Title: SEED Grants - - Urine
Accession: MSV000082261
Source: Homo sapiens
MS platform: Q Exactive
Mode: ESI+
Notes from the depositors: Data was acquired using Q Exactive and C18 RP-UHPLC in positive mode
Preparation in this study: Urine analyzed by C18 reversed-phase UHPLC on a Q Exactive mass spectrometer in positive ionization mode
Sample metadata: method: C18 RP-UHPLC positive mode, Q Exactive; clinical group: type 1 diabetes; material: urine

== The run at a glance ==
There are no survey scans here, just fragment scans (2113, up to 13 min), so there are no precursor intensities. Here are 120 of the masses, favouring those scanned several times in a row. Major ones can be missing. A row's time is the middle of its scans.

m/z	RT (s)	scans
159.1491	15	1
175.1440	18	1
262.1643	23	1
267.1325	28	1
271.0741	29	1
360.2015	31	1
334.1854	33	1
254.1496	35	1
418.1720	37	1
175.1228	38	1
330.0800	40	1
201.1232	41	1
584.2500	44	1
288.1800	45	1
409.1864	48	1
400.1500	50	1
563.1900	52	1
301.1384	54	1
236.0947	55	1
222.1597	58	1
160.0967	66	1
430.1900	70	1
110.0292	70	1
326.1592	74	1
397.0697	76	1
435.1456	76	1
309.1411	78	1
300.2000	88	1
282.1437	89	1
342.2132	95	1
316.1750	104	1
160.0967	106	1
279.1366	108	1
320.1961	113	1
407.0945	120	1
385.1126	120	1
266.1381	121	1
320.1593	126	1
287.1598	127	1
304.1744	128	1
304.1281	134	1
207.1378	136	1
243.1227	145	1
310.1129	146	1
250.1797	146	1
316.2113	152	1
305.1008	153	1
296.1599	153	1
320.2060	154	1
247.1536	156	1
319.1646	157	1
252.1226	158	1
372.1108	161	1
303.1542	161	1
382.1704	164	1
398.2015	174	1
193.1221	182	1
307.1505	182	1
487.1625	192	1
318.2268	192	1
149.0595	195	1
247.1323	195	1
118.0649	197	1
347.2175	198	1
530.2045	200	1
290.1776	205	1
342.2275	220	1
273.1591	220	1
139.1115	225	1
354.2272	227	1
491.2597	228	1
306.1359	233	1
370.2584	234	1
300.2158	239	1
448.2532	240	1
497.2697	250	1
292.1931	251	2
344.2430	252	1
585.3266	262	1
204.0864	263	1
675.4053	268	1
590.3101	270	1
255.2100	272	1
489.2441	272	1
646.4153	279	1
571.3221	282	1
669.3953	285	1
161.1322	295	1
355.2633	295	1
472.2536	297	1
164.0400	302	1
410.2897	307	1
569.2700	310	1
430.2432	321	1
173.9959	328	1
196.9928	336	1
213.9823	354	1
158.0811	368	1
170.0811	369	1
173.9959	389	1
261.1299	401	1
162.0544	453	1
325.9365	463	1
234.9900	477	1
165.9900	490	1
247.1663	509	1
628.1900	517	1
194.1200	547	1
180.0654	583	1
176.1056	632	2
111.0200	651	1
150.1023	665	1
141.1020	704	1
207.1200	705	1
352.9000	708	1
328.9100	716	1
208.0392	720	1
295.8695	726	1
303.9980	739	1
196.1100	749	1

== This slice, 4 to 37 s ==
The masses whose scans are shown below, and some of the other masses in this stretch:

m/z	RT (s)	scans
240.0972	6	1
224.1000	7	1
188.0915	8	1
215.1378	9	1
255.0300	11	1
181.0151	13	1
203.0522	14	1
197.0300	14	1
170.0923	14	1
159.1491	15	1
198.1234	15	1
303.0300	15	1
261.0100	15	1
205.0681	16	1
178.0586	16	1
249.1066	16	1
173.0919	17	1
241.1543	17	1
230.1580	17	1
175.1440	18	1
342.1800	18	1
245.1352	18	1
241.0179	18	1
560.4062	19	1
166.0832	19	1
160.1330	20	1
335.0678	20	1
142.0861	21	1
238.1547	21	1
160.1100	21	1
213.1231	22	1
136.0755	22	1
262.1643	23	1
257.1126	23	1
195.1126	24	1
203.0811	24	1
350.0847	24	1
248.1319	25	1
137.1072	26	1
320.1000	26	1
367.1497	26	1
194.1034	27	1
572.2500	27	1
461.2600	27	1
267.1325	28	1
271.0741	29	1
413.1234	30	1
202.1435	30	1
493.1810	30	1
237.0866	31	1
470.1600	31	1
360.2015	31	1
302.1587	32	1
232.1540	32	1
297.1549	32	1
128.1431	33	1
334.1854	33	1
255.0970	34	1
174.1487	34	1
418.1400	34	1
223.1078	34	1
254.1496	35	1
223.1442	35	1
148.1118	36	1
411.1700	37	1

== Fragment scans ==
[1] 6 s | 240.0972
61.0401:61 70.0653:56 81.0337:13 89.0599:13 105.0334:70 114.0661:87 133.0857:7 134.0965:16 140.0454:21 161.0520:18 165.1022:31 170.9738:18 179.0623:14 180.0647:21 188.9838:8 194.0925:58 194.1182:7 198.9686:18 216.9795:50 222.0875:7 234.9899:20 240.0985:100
Best ion formula, uncertain: C10H14N3O4+.
Fragment ions: m/z 240.0985 C10H14N3O4+ (precursor) | m/z 222.0875 C10H12N3O3+ | m/z 194.0925 C9H12N3O2+ | m/z 180.0647 C9H10NO3+ | m/z 165.1022 C9H13N2O+ | m/z 140.0454 C5H6N3O2+ | m/z 134.0965 C9H12N+ | m/z 114.0661 C4H8N3O+ | m/z 105.0334 C7H5O+ | m/z 89.0599 C4H9O2+ | m/z 81.0337 C5H5O+ | m/z 70.0653 C4H8N+

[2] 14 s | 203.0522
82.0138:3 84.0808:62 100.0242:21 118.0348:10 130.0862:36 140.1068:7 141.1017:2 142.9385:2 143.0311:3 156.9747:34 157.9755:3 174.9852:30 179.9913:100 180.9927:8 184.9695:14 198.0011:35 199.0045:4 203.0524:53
No annotation.

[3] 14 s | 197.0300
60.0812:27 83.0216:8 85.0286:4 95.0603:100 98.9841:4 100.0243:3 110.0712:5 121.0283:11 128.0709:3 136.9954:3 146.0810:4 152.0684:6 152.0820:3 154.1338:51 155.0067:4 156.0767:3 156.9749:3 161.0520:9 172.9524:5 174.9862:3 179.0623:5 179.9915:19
No confident match or formula.

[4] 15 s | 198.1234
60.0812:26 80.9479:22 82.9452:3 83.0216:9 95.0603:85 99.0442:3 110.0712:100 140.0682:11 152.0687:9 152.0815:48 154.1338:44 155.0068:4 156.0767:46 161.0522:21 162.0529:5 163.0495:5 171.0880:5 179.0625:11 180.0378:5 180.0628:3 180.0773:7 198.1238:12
Likely formula C9H15N3O2 ([M+H]+, ion C9H16N3O2+).
Fragment ions: m/z 198.1238 C9H16N3O2+ (precursor) | m/z 156.0767 C6H10N3O2+ | m/z 154.1338 C8H16N3+ | m/z 152.0815 C7H10N3O+ | m/z 110.0712 C5H8N3+ | m/z 95.0603 C5H7N2+ | m/z 60.0812 C3H10N+

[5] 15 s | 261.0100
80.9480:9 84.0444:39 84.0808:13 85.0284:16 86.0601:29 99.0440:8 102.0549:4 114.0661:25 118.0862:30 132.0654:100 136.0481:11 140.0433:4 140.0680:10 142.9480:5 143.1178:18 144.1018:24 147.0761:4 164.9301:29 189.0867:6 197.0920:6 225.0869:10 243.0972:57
Not annotated.

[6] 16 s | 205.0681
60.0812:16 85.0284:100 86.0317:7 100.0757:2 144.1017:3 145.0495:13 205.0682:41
Likely Mannitol, OCC(O)C(O)C(O)C(O)CO or a close isomer (C6H14O6, [M+Na]+).
Fragment ions: m/z 205.0682 C6H14NaO6+ (precursor) | m/z 145.0495 C6H9O4+ | m/z 85.0284 C4H5O2+

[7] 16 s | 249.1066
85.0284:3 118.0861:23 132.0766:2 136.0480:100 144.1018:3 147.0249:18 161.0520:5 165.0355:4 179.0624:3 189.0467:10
Best ion formula, uncertain: C8H14N6NaO2+.
Fragment ions: m/z 136.0480 C4H7N3NaO+ | m/z 118.0861 C5H12NO2+

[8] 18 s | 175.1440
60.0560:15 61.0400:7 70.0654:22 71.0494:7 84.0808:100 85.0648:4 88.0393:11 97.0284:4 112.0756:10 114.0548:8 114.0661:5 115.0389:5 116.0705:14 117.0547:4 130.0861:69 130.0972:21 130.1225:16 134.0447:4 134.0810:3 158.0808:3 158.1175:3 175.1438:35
Likely formula C8H18N2O2 ([M+H]+, ion C8H19N2O2+). Likely class: Carboxylic acids and derivatives.
Fragment ions: m/z 175.1438 C8H19N2O2+ (precursor) | m/z 130.1225 C7H16NO+ | m/z 130.0861 C6H12NO2+ | m/z 116.0705 C5H10NO2+ | m/z 112.0756 C6H10NO+ | m/z 88.0393 C3H6NO2+ | m/z 84.0808 C5H10N+ | m/z 71.0494 C4H7O+ | m/z 70.0654 C4H8N+

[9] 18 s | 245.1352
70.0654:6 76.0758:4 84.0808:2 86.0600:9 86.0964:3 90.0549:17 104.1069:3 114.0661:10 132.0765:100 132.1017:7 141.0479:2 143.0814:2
Small ions: 114.0661 C4H8N3O+. Ranked ion formulas (unconfirmed): C8H17N6O3+ 0.30.

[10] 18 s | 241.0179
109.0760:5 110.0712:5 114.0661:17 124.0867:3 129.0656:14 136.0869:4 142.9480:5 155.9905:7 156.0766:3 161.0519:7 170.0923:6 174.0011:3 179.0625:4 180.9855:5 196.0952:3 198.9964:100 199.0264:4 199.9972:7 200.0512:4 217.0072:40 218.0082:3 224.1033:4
No annotation.

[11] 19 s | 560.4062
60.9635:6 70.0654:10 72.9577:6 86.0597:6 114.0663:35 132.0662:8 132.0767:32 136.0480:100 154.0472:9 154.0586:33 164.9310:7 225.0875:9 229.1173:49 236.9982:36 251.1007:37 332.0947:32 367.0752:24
Small ions: 114.0663 C4H8N3O+, 86.0597 C4H8NO+, 70.0654 C4H8N+.

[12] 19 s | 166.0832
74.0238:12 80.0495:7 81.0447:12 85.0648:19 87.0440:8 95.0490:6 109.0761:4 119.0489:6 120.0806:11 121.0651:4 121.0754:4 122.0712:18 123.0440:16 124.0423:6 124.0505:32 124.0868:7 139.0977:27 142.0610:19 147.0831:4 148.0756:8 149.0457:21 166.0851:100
Small ions: 124.0868 C6H10N3+, 124.0505 C5H6N3O+, 122.0712 C6H8N3+, 121.0754 C7H9N2+, 109.0761 C6H9N2+, 87.0440 C4H7O2+, 85.0648 C5H9O+, 74.0238 C2H4NO2+.

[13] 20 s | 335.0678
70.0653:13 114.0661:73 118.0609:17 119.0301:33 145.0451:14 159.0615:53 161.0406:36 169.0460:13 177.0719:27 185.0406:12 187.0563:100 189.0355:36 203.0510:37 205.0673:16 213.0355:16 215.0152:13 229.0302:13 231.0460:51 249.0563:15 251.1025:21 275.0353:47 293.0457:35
Small ions: 114.0661 C4H8N3O+, 70.0653 C4H8N+.

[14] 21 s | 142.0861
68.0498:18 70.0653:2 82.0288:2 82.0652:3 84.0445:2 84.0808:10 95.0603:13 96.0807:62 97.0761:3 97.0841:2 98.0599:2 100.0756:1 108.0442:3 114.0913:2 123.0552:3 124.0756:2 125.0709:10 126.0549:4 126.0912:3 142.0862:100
Likely formula C7H11NO2 ([M+H]+, ion C7H12NO2+). Likely class: Carboxylic acids and derivatives.
Fragment ions: m/z 142.0862 C7H12NO2+ (precursor) | m/z 126.0549 C6H8NO2+ | m/z 108.0442 C6H6NO+ | m/z 96.0807 C6H10N+ | m/z 84.0808 C5H10N+ | m/z 82.0652 C5H8N+ | m/z 68.0498 C4H6N+

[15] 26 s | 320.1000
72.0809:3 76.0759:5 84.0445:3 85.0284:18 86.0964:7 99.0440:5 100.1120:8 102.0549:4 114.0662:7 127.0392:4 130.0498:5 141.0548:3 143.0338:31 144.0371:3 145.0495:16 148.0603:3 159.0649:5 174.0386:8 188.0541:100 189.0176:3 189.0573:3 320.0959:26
Small ions: 145.0495 C6H9O4+, 143.0338 C6H7O4+, 130.0498 C5H8NO3+, 114.0662 C4H8N3O+, 100.1120 C6H14N+, 86.0964 C5H12N+, 85.0284 C4H5O2+, 76.0759 C3H10NO+.

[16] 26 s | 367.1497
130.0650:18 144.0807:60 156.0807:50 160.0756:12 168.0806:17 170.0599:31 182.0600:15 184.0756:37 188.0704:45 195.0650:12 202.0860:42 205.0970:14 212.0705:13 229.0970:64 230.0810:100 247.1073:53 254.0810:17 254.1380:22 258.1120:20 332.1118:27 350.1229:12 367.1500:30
Precursor loses NH3 to 350.1229, H2O + NH3 to 332.1118, C6H10O5 to 205.0970. Ranked ion formulas (unconfirmed): C17H23N2O7+ 0.92. The first would be C17H22N2O7 as [M+H]+. Under C17H23N2O7+: fragments: 350.1229 C17H20NO7+, 332.1118 C17H18NO6+, 258.1120 C15H16NO3+, 254.1380 C13H20NO4+, 254.0810 C15H12NO3+, 247.1073 C13H15N2O3+, 230.0810 C13H12NO3+, 229.0970 C13H13N2O2+, 205.0970 C11H13N2O2+, 202.0860 C12H12NO2+, 195.0650 C10H11O4+, 188.0704 C11H10NO2+, 184.0756 C12H10NO+, 182.0600 C12H8NO+, 170.0599 C11H8NO+, 168.0806 C12H10N+, 160.0756 C10H10NO+, 156.0807 C11H10N+, 144.0807 C10H10N+, 130.0650 C9H8N+.

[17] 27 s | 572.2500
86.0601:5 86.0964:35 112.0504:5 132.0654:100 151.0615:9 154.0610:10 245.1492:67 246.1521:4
Small ions: 154.0610 C6H8N3O2+, 151.0615 C6H7N4O+, 132.0654 C5H10NO3+, 86.0964 C5H12N+. Ranked ion formulas (unconfirmed): C31H34N5O6+ 0.08.

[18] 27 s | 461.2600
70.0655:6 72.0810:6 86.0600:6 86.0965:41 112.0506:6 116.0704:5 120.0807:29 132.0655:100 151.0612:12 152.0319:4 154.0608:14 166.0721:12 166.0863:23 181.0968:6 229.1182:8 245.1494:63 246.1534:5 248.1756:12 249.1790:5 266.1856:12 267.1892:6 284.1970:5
Likely formula C20H33N3O8 ([M+NH4]+, ion C20H37N4O8+).
Fragment ions: m/z 284.1970 C14H26N3O3+ | m/z 266.1856 C14H24N3O2+ | m/z 248.1756 C14H22N3O+ | m/z 245.1494 C11H21N2O4+ | m/z 229.1182 C10H17N2O4+ | m/z 181.0968 C9H13N2O2+ | m/z 166.0863 C9H12NO2+ | m/z 154.0608 C6H8N3O2+ | m/z 151.0612 C6H7N4O+ | m/z 132.0655 C5H10NO3+ | m/z 120.0807 C8H10N+ | m/z 116.0704 C5H10NO2+ | m/z 112.0506 C4H6N3O+ | m/z 86.0965 C5H12N+ | m/z 86.0600 C4H8NO+ | m/z 72.0810 C4H10N+ | m/z 70.0655 C4H8N+

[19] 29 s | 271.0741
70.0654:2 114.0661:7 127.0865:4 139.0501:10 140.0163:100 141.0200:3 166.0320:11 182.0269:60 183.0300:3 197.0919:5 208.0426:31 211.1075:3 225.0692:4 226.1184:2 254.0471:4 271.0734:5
[M+H]+ of C11H14N2O4S, probably 3-(Cystein-S-yl)paracetamol, CC(=O)Nc1ccc(O)c(SCC(N)C(=O)O)c1. Likely class: Carboxylic acids and derivatives.
Candidates for C11H14N2O4S [M+H]+, with the chance of each: 3-(Cystein-S-yl)paracetamol, CC(=O)Nc1ccc(O)c(SCC(N)C(=O)O)c1 (75%) | not listed (25%)
Fragment ions: m/z 271.0734 C11H15N2O4S+ (precursor) | m/z 225.0692 C10H13N2O2S+ | m/z 208.0426 C10H10NO2S+ | m/z 197.0919 C9H13N2O3+ | m/z 182.0269 C8H8NO2S+ (piece *Sc1cc(NC(C)=O)ccc1O) | m/z 166.0320 C8H8NOS+ | m/z 140.0163 C6H6NOS+ | m/z 139.0501 C6H7N2O2+

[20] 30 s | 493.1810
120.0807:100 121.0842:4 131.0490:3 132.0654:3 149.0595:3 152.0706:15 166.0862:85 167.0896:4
Small ions: 152.0706 C8H10NO2+, 120.0807 C8H10N+.

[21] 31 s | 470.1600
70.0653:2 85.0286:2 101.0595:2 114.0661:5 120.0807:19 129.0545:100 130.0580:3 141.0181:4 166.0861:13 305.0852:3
Small ions: 129.0545 C6H9O3+, 120.0807 C8H10N+, 114.0661 C4H8N3O+.

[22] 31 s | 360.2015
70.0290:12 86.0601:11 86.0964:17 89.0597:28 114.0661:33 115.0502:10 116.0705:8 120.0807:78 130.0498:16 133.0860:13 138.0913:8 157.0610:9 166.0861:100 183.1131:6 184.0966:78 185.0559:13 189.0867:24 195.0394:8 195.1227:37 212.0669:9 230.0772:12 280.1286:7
Small ions: 157.0610 C6H9N2O3+, 138.0913 C8H12NO+, 133.0860 C6H13O3+, 130.0498 C5H8NO3+, 120.0807 C8H10N+, 116.0705 C5H10NO2+, 115.0502 C4H7N2O2+, 114.0661 C4H8N3O+, 89.0597 C4H9O2+, 86.0964 C5H12N+, 86.0601 C4H8NO+, 70.0290 C3H4NO+. Ranked ion formulas (unconfirmed): C17H30NO7+ 0.50.

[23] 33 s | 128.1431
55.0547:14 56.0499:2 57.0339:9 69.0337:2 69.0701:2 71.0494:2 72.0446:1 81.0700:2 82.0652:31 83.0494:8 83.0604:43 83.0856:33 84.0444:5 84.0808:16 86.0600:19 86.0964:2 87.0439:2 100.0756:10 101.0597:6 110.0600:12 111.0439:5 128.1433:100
Likely formula C8H17N ([M+H]+, ion C8H18N+).

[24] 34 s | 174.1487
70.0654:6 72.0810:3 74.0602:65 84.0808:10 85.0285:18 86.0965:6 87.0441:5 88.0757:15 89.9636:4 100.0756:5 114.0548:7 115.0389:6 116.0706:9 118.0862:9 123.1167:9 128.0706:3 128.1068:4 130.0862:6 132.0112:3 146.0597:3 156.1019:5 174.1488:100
Tentatively CC1(C)CC(O)CC(C)(C)N1O (C9H19NO2, [M+H]+).
Candidates for C9H19NO2 [M+H]+, with the chance of each: CC1(C)CC(O)CC(C)(C)N1O (53%) | not listed (47%)
Fragment ions: m/z 174.1488 C9H20NO2+ (precursor) | m/z 130.0862 C6H12NO2+ | m/z 128.1068 C7H14NO+ | m/z 118.0862 C5H12NO2+ | m/z 116.0706 C5H10NO2+ | m/z 100.0756 C5H10NO+ | m/z 88.0757 C4H10NO+ | m/z 87.0441 C4H7O2+ | m/z 86.0965 C5H12N+ | m/z 85.0285 C4H5O2+ | m/z 84.0808 C5H10N+ | m/z 74.0602 C3H8NO+ | m/z 72.0810 C4H10N+ | m/z 70.0654 C4H8N+

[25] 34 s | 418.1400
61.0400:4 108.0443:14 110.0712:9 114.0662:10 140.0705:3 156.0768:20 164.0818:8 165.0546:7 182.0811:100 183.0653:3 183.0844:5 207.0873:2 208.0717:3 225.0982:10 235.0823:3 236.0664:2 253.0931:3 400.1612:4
Small ions: 156.0768 C6H10N3O2+, 114.0662 C4H8N3O+, 110.0712 C5H8N3+, 108.0443 C6H6NO+.

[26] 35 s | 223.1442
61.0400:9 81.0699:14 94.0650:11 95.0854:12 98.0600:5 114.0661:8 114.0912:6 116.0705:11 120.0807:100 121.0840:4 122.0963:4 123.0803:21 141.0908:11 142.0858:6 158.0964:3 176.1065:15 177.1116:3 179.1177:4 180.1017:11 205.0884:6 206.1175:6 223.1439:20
Best ion formula, uncertain: C12H19N2O2+. This scan alone may not settle the call.
Fragment ions: m/z 223.1439 C12H19N2O2+ (precursor) | m/z 206.1175 C12H16NO2+ | m/z 180.1017 C10H14NO2+ | m/z 176.1065 C11H14NO+ | m/z 142.0858 C7H12NO2+ | m/z 141.0908 C8H13O2+ | m/z 123.0803 C8H11O+ | m/z 120.0807 C8H10N+ | m/z 116.0705 C5H10NO2+ | m/z 114.0912 C6H12NO+ | m/z 98.0600 C5H8NO+ | m/z 95.0854 C7H11+ | m/z 94.0650 C6H8N+ | m/z 81.0699 C6H9+

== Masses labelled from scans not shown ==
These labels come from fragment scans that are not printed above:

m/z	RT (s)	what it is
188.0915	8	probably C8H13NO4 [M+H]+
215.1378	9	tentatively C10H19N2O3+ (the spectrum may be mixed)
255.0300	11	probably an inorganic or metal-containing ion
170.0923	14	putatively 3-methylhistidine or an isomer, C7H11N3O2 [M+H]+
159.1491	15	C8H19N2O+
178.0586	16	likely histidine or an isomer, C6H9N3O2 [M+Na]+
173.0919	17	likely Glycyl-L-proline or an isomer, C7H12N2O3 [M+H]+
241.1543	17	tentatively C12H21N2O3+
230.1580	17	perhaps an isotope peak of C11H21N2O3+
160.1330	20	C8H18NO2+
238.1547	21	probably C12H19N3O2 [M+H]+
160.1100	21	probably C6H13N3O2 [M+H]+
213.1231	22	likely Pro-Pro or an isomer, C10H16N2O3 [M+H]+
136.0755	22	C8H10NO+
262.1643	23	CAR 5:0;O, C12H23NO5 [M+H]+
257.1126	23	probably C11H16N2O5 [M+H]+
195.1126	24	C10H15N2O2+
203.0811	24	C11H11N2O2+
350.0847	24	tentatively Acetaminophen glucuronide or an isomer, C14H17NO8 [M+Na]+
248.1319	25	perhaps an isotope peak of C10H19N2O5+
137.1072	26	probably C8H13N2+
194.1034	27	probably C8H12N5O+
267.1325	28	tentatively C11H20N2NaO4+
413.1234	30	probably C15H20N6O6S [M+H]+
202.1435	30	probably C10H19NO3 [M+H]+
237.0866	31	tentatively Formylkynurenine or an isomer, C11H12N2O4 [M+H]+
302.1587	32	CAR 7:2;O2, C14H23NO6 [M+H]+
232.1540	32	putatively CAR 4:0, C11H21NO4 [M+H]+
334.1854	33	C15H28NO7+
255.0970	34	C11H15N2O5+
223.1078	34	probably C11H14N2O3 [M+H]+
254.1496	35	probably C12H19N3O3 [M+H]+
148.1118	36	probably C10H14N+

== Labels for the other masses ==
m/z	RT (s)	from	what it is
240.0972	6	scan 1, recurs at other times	tentatively C10H14N3O4+ (perhaps background, or a peak's tail)
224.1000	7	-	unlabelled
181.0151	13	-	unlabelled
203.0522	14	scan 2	unlabelled
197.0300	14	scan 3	unlabelled
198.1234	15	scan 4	probably C9H15N3O2 [M+H]+
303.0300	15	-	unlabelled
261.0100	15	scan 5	unlabelled
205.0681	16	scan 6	likely Mannitol or an isomer, C6H14O6 [M+Na]+
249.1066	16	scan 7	tentatively C8H14N6NaO2+
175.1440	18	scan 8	probably C8H18N2O2 [M+H]+
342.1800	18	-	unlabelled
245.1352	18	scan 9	unlabelled
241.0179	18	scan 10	unlabelled
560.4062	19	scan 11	unlabelled
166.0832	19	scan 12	unlabelled
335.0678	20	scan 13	unlabelled
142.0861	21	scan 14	probably C7H11NO2 [M+H]+
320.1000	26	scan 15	unlabelled
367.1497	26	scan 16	unlabelled
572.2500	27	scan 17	unlabelled
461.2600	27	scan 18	probably C20H33N3O8 [M+NH4]+
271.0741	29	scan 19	likely 3-(Cystein-S-yl)paracetamol, C11H14N2O4S [M+H]+
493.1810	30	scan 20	unlabelled
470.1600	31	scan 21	unlabelled
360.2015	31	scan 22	unlabelled
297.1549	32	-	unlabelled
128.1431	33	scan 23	probably C8H17N [M+H]+
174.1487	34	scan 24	tentatively CC1(C)CC(O)CC(C)(C)N1O, C9H19NO2 [M+H]+
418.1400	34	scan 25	unlabelled
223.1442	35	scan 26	tentatively C12H19N2O2+
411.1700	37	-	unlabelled